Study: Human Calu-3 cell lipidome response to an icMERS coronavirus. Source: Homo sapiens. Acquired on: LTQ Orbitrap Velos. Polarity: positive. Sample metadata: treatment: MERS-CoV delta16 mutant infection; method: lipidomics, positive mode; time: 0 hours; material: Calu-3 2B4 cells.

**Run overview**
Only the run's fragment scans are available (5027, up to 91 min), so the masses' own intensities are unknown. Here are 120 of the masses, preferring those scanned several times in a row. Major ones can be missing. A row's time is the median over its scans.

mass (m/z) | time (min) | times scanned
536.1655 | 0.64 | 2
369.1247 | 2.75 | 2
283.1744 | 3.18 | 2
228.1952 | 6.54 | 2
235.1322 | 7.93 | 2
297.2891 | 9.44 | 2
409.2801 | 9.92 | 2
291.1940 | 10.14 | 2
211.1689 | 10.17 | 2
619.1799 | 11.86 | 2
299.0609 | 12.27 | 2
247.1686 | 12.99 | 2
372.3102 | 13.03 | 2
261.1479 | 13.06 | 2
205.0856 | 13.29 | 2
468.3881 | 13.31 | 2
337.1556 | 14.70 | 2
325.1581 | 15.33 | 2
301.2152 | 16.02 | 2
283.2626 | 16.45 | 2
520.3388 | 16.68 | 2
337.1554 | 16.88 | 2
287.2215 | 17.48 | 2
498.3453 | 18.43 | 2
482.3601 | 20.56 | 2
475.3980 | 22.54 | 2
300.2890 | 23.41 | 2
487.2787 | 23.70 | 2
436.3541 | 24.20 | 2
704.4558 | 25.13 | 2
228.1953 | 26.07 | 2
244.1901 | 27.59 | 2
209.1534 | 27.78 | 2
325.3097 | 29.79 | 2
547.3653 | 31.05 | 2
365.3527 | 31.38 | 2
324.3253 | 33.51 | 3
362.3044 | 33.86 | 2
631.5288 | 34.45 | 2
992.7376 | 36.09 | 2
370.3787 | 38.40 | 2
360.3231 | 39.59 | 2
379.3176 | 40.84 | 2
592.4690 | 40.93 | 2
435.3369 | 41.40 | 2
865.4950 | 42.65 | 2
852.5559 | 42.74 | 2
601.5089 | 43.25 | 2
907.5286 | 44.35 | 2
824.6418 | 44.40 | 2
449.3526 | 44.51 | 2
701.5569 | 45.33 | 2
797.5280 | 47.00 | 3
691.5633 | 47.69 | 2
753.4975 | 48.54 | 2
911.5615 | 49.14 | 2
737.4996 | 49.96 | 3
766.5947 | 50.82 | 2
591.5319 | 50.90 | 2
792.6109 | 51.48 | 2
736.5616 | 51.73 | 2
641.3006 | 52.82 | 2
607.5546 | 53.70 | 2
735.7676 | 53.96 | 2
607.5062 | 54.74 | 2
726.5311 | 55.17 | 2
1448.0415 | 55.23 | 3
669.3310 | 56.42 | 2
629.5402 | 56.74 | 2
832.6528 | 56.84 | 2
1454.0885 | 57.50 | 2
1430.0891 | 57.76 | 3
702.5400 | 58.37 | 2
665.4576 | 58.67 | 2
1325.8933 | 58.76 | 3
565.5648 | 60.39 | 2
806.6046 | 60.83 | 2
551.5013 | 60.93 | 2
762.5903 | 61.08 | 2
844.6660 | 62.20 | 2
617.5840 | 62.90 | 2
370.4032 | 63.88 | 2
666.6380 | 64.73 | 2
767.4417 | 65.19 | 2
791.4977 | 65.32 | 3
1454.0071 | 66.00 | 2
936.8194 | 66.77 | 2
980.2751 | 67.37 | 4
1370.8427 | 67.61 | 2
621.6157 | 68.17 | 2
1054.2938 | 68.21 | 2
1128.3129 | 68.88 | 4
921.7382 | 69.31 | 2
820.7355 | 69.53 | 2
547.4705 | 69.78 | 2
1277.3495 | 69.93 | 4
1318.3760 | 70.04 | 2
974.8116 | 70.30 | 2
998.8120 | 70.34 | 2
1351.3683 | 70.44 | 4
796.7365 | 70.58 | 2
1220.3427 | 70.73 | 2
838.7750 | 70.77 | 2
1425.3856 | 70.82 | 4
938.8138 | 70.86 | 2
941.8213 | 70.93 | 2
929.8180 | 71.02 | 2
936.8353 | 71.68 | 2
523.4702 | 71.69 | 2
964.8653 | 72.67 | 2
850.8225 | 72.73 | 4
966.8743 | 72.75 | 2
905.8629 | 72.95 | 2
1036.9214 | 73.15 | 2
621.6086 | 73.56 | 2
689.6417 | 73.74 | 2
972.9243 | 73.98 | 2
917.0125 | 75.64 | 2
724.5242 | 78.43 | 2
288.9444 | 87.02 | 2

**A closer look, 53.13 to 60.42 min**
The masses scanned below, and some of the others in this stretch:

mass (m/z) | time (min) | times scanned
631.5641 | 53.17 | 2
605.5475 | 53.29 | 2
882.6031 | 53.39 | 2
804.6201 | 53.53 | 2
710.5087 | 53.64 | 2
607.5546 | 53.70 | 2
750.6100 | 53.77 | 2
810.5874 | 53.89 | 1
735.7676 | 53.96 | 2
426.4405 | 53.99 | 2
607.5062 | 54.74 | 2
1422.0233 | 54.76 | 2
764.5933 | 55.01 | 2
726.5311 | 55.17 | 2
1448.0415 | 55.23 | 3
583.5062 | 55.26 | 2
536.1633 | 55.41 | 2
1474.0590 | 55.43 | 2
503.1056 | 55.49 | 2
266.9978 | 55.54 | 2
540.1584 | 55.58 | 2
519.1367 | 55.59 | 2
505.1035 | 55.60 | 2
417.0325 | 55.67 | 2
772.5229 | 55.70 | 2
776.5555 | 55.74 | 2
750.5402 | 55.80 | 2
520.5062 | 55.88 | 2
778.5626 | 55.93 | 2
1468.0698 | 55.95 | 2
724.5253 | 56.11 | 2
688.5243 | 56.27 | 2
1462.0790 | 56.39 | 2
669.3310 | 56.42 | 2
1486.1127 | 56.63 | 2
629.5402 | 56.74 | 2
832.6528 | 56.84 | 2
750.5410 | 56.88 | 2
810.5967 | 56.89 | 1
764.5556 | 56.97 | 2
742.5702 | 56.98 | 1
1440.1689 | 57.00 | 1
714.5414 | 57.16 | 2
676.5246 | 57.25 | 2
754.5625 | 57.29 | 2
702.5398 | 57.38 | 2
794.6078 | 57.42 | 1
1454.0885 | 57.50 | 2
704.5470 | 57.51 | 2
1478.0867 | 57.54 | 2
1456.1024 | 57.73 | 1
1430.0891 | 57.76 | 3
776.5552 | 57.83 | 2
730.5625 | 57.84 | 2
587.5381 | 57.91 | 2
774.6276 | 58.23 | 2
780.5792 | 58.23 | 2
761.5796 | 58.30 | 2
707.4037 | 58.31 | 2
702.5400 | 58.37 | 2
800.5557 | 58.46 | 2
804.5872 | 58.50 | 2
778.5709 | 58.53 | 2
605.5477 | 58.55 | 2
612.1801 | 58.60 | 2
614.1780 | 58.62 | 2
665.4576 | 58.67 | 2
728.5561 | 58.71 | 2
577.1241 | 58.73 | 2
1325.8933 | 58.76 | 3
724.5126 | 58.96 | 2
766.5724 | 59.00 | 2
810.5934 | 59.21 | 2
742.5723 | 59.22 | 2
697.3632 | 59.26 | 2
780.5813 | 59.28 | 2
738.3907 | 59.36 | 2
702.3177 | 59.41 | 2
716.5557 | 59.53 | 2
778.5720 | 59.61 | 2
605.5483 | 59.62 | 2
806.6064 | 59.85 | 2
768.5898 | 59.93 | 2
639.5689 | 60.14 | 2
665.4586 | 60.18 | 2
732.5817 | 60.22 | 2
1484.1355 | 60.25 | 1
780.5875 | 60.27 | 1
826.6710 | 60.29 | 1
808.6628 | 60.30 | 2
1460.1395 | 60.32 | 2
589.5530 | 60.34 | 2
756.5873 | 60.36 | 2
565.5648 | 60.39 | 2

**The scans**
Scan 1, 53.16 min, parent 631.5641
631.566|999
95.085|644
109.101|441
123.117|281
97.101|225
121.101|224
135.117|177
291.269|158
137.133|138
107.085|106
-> Tentative composition C41H75O4+.
Fragment ions:
- 95.085 C7H11+
- 97.101 C7H13+
- 107.085 C8H11+
- 109.101 C8H13+
- 121.101 C9H13+
- 123.117 C9H15+
- 135.117 C10H15+
- 137.133 C10H17+
- 291.269 C20H35O+
- 631.566 C41H75O4+ (precursor)

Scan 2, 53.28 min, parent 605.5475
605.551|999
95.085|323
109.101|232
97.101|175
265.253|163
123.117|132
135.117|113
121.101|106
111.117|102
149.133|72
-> The ion is C39H73O4+. Confidence 1.00. Class: Glycerolipids.
Fragment ions:
- 95.085 C7H11+
- 97.101 C7H13+
- 109.101 C8H13+
- 111.117 C8H15+
- 121.101 C9H13+
- 123.117 C9H15+
- 135.117 C10H15+
- 149.133 C11H17+
- 265.253 C18H33O+
- 605.551 C39H73O4+ (precursor)

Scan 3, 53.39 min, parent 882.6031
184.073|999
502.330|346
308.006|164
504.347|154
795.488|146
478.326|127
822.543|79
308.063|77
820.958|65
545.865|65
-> [M+H]+ of PC 44:10, C52H84NO8P (rule-based lipid annotation).
Fragment ions:
- 184.073 C5H15NO4P+
- 822.543 C49H77NO7P+

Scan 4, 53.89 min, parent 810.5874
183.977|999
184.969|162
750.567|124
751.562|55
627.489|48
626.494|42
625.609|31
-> Tentative composition C46H83NO8P+. What was isolated is the M+2 isotope of that ion. Confidence 0.55.

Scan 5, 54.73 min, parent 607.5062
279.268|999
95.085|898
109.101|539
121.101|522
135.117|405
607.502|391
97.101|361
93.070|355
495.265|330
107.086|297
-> Tentative composition C41H67O3+.
Fragment ions:
- 93.070 C7H9+
- 95.085 C7H11+
- 97.101 C7H13+
- 107.086 C8H11+
- 109.101 C8H13+
- 121.101 C9H13+
- 135.117 C10H15+
- 279.268 C19H35O+
- 607.502 C41H67O3+ (precursor)

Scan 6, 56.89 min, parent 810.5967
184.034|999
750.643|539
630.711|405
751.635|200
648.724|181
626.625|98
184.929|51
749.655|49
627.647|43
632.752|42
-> Tentative composition C46H85NO8P+.

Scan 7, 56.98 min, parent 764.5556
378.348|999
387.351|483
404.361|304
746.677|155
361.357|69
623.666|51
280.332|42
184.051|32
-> A weak lead: PC 36:4, C44H80NO8P, [M+H-H2O]+. A better scan would help confirm this. Confidence 0.63.
Fragment ions:
- 387.351 C26H45NO+•

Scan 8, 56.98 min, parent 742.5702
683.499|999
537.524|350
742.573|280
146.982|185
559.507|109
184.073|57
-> C40H82NNaO7P+; most likely C40H82NO7P as [M+Na]+. No structure assigned. Confidence 0.95. Class: Glycerophospholipids.
Fragment ions:
- 146.982 C2H5NaO4P+
- 537.524 C35H69O3+
- 683.499 C37H73NaO7P+
- 742.573 C40H82NNaO7P+ (precursor)

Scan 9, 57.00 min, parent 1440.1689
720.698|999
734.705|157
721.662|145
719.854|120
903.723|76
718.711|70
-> The ion is C80H165N2O14P2+. This ion alone may not settle the call. Some main peaks are unassigned, so the spectrum may be mixed.

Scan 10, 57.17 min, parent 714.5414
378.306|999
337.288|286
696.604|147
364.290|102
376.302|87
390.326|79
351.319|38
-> The ion is C40H77NO7P+. Confidence 0.97. Class: Glycerophospholipids. A better scan would help confirm this.
Fragment ions:
- 376.302 C27H38N+

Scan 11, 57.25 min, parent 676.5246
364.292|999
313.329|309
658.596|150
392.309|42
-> The ion is C37H75NO7P+. A better scan would help confirm this.

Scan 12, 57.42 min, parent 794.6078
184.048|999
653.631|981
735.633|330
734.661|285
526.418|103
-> Tentative composition C46H85NO7P+. A better scan would help confirm this.

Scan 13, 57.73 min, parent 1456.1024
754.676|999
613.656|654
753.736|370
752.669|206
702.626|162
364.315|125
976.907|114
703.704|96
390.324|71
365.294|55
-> The ion is C82H157N2O14P2+. This ion alone may not settle the call. Some main peaks are unassigned, so the spectrum may be mixed.

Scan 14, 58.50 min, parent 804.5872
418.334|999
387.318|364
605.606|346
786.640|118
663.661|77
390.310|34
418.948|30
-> The ion is C47H83NO7P+. A better scan would help confirm this.

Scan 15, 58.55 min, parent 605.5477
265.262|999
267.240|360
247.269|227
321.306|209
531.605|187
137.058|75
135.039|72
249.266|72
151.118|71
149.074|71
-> The ion is C39H73O4+. A better scan would help confirm this. Some main peaks are unassigned, so the spectrum may be mixed.

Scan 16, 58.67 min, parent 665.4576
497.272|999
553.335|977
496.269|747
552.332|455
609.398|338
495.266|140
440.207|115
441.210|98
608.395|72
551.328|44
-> Tentative composition C42H64O4P+. What was isolated is the M+2 isotope of that ion.

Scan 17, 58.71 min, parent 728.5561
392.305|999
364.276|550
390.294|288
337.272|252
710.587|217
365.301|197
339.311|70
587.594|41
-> Tentative composition C41H79NO7P+. A better scan would help confirm this. Confidence 0.78.

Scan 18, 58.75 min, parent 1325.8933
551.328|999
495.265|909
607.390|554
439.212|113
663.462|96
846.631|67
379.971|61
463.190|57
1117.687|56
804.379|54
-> The ion is C84H127O8P2+. This ion alone may not settle the call. Some main peaks are unassigned, so the spectrum may be mixed.

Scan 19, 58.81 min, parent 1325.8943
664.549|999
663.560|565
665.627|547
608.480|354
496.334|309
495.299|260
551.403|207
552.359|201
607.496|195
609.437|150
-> Tentative composition C84H127O8P2+. This ion alone may not settle the call. Some main peaks are unassigned, so the spectrum may be mixed.

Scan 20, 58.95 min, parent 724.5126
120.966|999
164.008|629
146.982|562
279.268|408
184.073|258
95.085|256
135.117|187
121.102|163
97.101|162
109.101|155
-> Small ions: 135.117 C10H15+, 121.102 C9H13+, 109.101 C8H13+, 97.101 C7H13+, 95.085 C7H11+.

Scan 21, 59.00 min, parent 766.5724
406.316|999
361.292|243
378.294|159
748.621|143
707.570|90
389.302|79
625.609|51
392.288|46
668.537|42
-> Tentative composition C44H81NO7P+. A better scan would help confirm this.

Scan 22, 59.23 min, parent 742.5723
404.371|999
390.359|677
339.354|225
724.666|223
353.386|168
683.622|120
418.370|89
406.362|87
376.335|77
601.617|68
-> The ion is C42H81NO7P+. A better scan would help confirm this.

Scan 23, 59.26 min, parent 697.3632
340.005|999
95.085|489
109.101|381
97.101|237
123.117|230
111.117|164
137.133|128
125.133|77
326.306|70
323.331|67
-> Small ions: 137.133 C10H17+, 125.133 C9H17+, 123.117 C9H15+, 111.117 C8H15+, 109.101 C8H13+, 97.101 C7H13+, 95.085 C7H11+.

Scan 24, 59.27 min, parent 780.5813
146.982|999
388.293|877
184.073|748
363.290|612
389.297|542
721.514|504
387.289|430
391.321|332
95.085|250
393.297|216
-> Small ions: 95.085 C7H11+.

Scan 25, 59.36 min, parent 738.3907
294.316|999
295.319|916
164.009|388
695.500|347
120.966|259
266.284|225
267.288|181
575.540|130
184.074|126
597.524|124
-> No annotation.

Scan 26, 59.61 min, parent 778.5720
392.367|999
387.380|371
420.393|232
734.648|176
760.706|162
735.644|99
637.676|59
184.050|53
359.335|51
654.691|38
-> A weak lead: PE 40:4, C45H82NO8P, [M+H-H2O]+. A better scan would help confirm this. Confidence 0.66.

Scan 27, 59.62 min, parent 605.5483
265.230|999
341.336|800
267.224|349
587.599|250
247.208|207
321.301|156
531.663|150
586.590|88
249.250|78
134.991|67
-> Tentative composition C39H73O4+. A better scan would help confirm this. Some main peaks are unassigned, so the spectrum may be mixed.

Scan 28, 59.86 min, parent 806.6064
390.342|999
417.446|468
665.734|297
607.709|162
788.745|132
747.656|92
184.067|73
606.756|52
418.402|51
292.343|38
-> Tentative composition C47H85NO7P+. Confidence 0.90. Class: Glycerophospholipids. A better scan would help confirm this.
Fragment ions:
- 417.446 C30H57+

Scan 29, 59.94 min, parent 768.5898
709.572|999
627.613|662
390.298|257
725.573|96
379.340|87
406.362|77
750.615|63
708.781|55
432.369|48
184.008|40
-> Tentative composition C44H83NO7P+. A better scan would help confirm this.

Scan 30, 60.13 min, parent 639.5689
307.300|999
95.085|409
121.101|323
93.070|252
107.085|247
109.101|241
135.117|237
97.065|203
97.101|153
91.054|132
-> Tentative composition C43H75O3+.
Fragment ions:
- 91.054 C7H7+
- 93.070 C7H9+
- 95.085 C7H11+
- 97.065 C6H9O+
- 97.101 C7H13+
- 107.085 C8H11+
- 109.101 C8H13+
- 121.101 C9H13+
- 135.117 C10H15+
- 307.300 C21H39O+

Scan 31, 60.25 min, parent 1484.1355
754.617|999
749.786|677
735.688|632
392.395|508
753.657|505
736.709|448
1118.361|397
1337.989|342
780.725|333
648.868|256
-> Tentative composition C84H161N2O14P2+. This ion alone may not settle the call. Some main peaks are unassigned, so the spectrum may be mixed.

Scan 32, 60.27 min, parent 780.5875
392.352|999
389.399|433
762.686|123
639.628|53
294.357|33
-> Tentative composition C45H83NO7P+. Confidence 0.84. Class: Glycerophospholipids.
Fragment ions:
- 392.352 C25H46NO2+

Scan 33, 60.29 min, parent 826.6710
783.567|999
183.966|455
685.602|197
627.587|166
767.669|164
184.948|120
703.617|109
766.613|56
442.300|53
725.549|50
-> Tentative composition C48H92NO9+. A better scan would help confirm this. Some main peaks are unassigned, so the spectrum may be mixed.

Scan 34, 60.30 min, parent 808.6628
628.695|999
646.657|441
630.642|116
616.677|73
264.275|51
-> The ion is C48H90NO8+. A better scan would help confirm this. Some main peaks are unassigned, so the spectrum may be mixed.

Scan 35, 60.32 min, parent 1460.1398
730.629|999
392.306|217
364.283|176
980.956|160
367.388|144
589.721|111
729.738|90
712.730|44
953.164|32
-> The ion is C82H161N2O14P2+. This ion alone may not settle the call. Some main peaks are unassigned, so the spectrum may be mixed.

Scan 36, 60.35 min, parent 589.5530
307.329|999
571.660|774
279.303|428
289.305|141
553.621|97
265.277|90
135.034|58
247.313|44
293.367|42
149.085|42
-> The ion is C39H73O3+. A better scan would help confirm this. Some main peaks are unassigned, so the spectrum may be mixed.

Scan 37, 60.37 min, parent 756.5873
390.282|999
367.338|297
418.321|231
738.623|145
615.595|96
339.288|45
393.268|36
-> The ion is C43H83NO7P+. A better scan would help confirm this.

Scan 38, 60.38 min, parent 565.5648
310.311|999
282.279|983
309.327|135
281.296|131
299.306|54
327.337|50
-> [M+H]+ of C36H72N2O2; probably N-[2-(hexadecanoylamino)ethyl]octadecanamide, CCCCCCCCCCCCCCCCCC(=O)NCCNC(=O)CCCCCCCCCCCCCCC or a near isomer. Confidence 0.73. Class: Fatty Acyls.
Fragment ions:
- 281.296 C18H37N2+
- 282.279 C18H36NO+
- 299.306 C18H39N2O+
- 309.327 C20H41N2+
- 310.311 C20H40NO+
- 327.337 C20H43N2O+

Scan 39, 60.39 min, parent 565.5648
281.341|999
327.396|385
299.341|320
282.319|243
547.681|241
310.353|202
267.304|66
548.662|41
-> The ion is C36H73N2O2+. A better scan would help confirm this. Some main peaks are unassigned, so the spectrum may be mixed.

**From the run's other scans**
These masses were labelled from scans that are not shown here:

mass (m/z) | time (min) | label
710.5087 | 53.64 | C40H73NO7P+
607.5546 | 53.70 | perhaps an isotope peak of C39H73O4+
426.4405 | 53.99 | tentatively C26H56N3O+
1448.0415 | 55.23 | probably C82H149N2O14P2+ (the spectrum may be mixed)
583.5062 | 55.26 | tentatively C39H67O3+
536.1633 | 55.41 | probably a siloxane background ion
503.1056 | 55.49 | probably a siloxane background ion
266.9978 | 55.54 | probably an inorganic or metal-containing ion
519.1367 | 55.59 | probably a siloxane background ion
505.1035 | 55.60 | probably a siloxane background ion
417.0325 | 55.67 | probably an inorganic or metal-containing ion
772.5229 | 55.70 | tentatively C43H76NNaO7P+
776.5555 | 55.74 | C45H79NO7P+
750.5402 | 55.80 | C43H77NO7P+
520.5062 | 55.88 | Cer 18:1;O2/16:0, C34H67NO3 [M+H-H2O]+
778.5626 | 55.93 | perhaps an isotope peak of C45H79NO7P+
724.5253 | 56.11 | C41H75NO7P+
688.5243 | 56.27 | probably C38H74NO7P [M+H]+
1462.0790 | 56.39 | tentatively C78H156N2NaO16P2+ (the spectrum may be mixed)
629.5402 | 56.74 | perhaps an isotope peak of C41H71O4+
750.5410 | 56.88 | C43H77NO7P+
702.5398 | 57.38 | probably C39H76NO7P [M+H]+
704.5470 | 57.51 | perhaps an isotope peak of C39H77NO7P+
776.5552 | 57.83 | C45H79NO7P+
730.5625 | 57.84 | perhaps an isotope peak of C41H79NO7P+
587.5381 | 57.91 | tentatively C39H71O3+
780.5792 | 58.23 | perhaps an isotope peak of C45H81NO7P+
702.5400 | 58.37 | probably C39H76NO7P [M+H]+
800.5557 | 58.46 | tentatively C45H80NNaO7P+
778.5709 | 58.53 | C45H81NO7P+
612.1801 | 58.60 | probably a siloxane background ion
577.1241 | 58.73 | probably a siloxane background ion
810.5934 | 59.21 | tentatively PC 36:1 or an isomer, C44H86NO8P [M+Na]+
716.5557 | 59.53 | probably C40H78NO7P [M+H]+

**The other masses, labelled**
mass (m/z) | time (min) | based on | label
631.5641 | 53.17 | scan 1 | tentatively C41H75O4+
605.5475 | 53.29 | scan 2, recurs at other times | C39H73O4+ (perhaps background, or a peak's tail)
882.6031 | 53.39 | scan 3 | PC 44:10, C52H84NO8P [M+H]+
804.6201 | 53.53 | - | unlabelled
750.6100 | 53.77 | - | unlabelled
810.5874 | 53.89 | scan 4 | perhaps an isotope peak of C46H83NO8P+
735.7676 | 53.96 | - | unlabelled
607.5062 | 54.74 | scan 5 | tentatively C41H67O3+
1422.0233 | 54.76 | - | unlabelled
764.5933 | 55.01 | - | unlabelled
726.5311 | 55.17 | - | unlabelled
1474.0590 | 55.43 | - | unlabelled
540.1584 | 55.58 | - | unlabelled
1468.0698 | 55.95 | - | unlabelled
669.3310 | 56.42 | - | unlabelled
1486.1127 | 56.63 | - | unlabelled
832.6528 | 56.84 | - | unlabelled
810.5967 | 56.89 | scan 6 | tentatively C46H85NO8P+
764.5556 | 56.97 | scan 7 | tentatively PC 36:4, C44H80NO8P [M+H-H2O]+
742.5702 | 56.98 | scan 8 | probably C40H82NO7P [M+Na]+
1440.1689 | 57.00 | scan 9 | probably C80H165N2O14P2+ (the spectrum may be mixed)
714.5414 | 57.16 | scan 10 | probably C40H77NO7P+
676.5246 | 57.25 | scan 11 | probably C37H75NO7P+
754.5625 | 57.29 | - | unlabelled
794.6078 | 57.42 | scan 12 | tentatively C46H85NO7P+
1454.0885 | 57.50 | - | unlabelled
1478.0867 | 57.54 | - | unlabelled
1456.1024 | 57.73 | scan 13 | probably C82H157N2O14P2+ (the spectrum may be mixed)
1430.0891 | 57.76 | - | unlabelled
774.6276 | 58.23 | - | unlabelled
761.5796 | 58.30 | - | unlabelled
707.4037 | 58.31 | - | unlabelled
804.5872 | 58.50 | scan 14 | probably C47H83NO7P+
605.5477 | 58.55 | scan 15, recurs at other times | probably C39H73O4+ (the spectrum may be mixed) (perhaps background, or a peak's tail)
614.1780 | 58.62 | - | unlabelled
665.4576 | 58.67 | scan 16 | perhaps an isotope peak of C42H64O4P+
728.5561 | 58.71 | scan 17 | tentatively C41H79NO7P+
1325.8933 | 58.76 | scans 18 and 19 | probably C84H127O8P2+ (the spectrum may be mixed)
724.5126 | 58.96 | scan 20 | unlabelled
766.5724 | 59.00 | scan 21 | tentatively C44H81NO7P+
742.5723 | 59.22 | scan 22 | probably C42H81NO7P+
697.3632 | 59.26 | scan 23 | unlabelled
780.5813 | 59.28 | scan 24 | unlabelled
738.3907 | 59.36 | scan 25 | unlabelled
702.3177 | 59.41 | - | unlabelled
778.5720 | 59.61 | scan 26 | tentatively PE 40:4, C45H82NO8P [M+H-H2O]+
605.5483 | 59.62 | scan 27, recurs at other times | tentatively C39H73O4+ (the spectrum may be mixed) (perhaps background, or a peak's tail)
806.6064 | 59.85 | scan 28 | tentatively C47H85NO7P+
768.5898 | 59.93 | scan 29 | tentatively C44H83NO7P+
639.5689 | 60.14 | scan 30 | tentatively C43H75O3+
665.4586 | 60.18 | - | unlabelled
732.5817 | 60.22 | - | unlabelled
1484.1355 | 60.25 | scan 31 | tentatively C84H161N2O14P2+ (the spectrum may be mixed)
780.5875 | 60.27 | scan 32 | tentatively C45H83NO7P+
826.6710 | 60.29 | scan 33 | tentatively C48H92NO9+ (the spectrum may be mixed)
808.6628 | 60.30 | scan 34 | probably C48H90NO8+ (the spectrum may be mixed)
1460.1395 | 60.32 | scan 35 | probably C82H161N2O14P2+ (the spectrum may be mixed)
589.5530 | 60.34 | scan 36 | probably C39H73O3+ (the spectrum may be mixed)
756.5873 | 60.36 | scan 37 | probably C43H83NO7P+
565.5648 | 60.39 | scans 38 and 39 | likely N-[2-(hexadecanoylamino)ethyl]octadecanamide or an isomer, C36H72N2O2 [M+H]+, usually a lab contaminant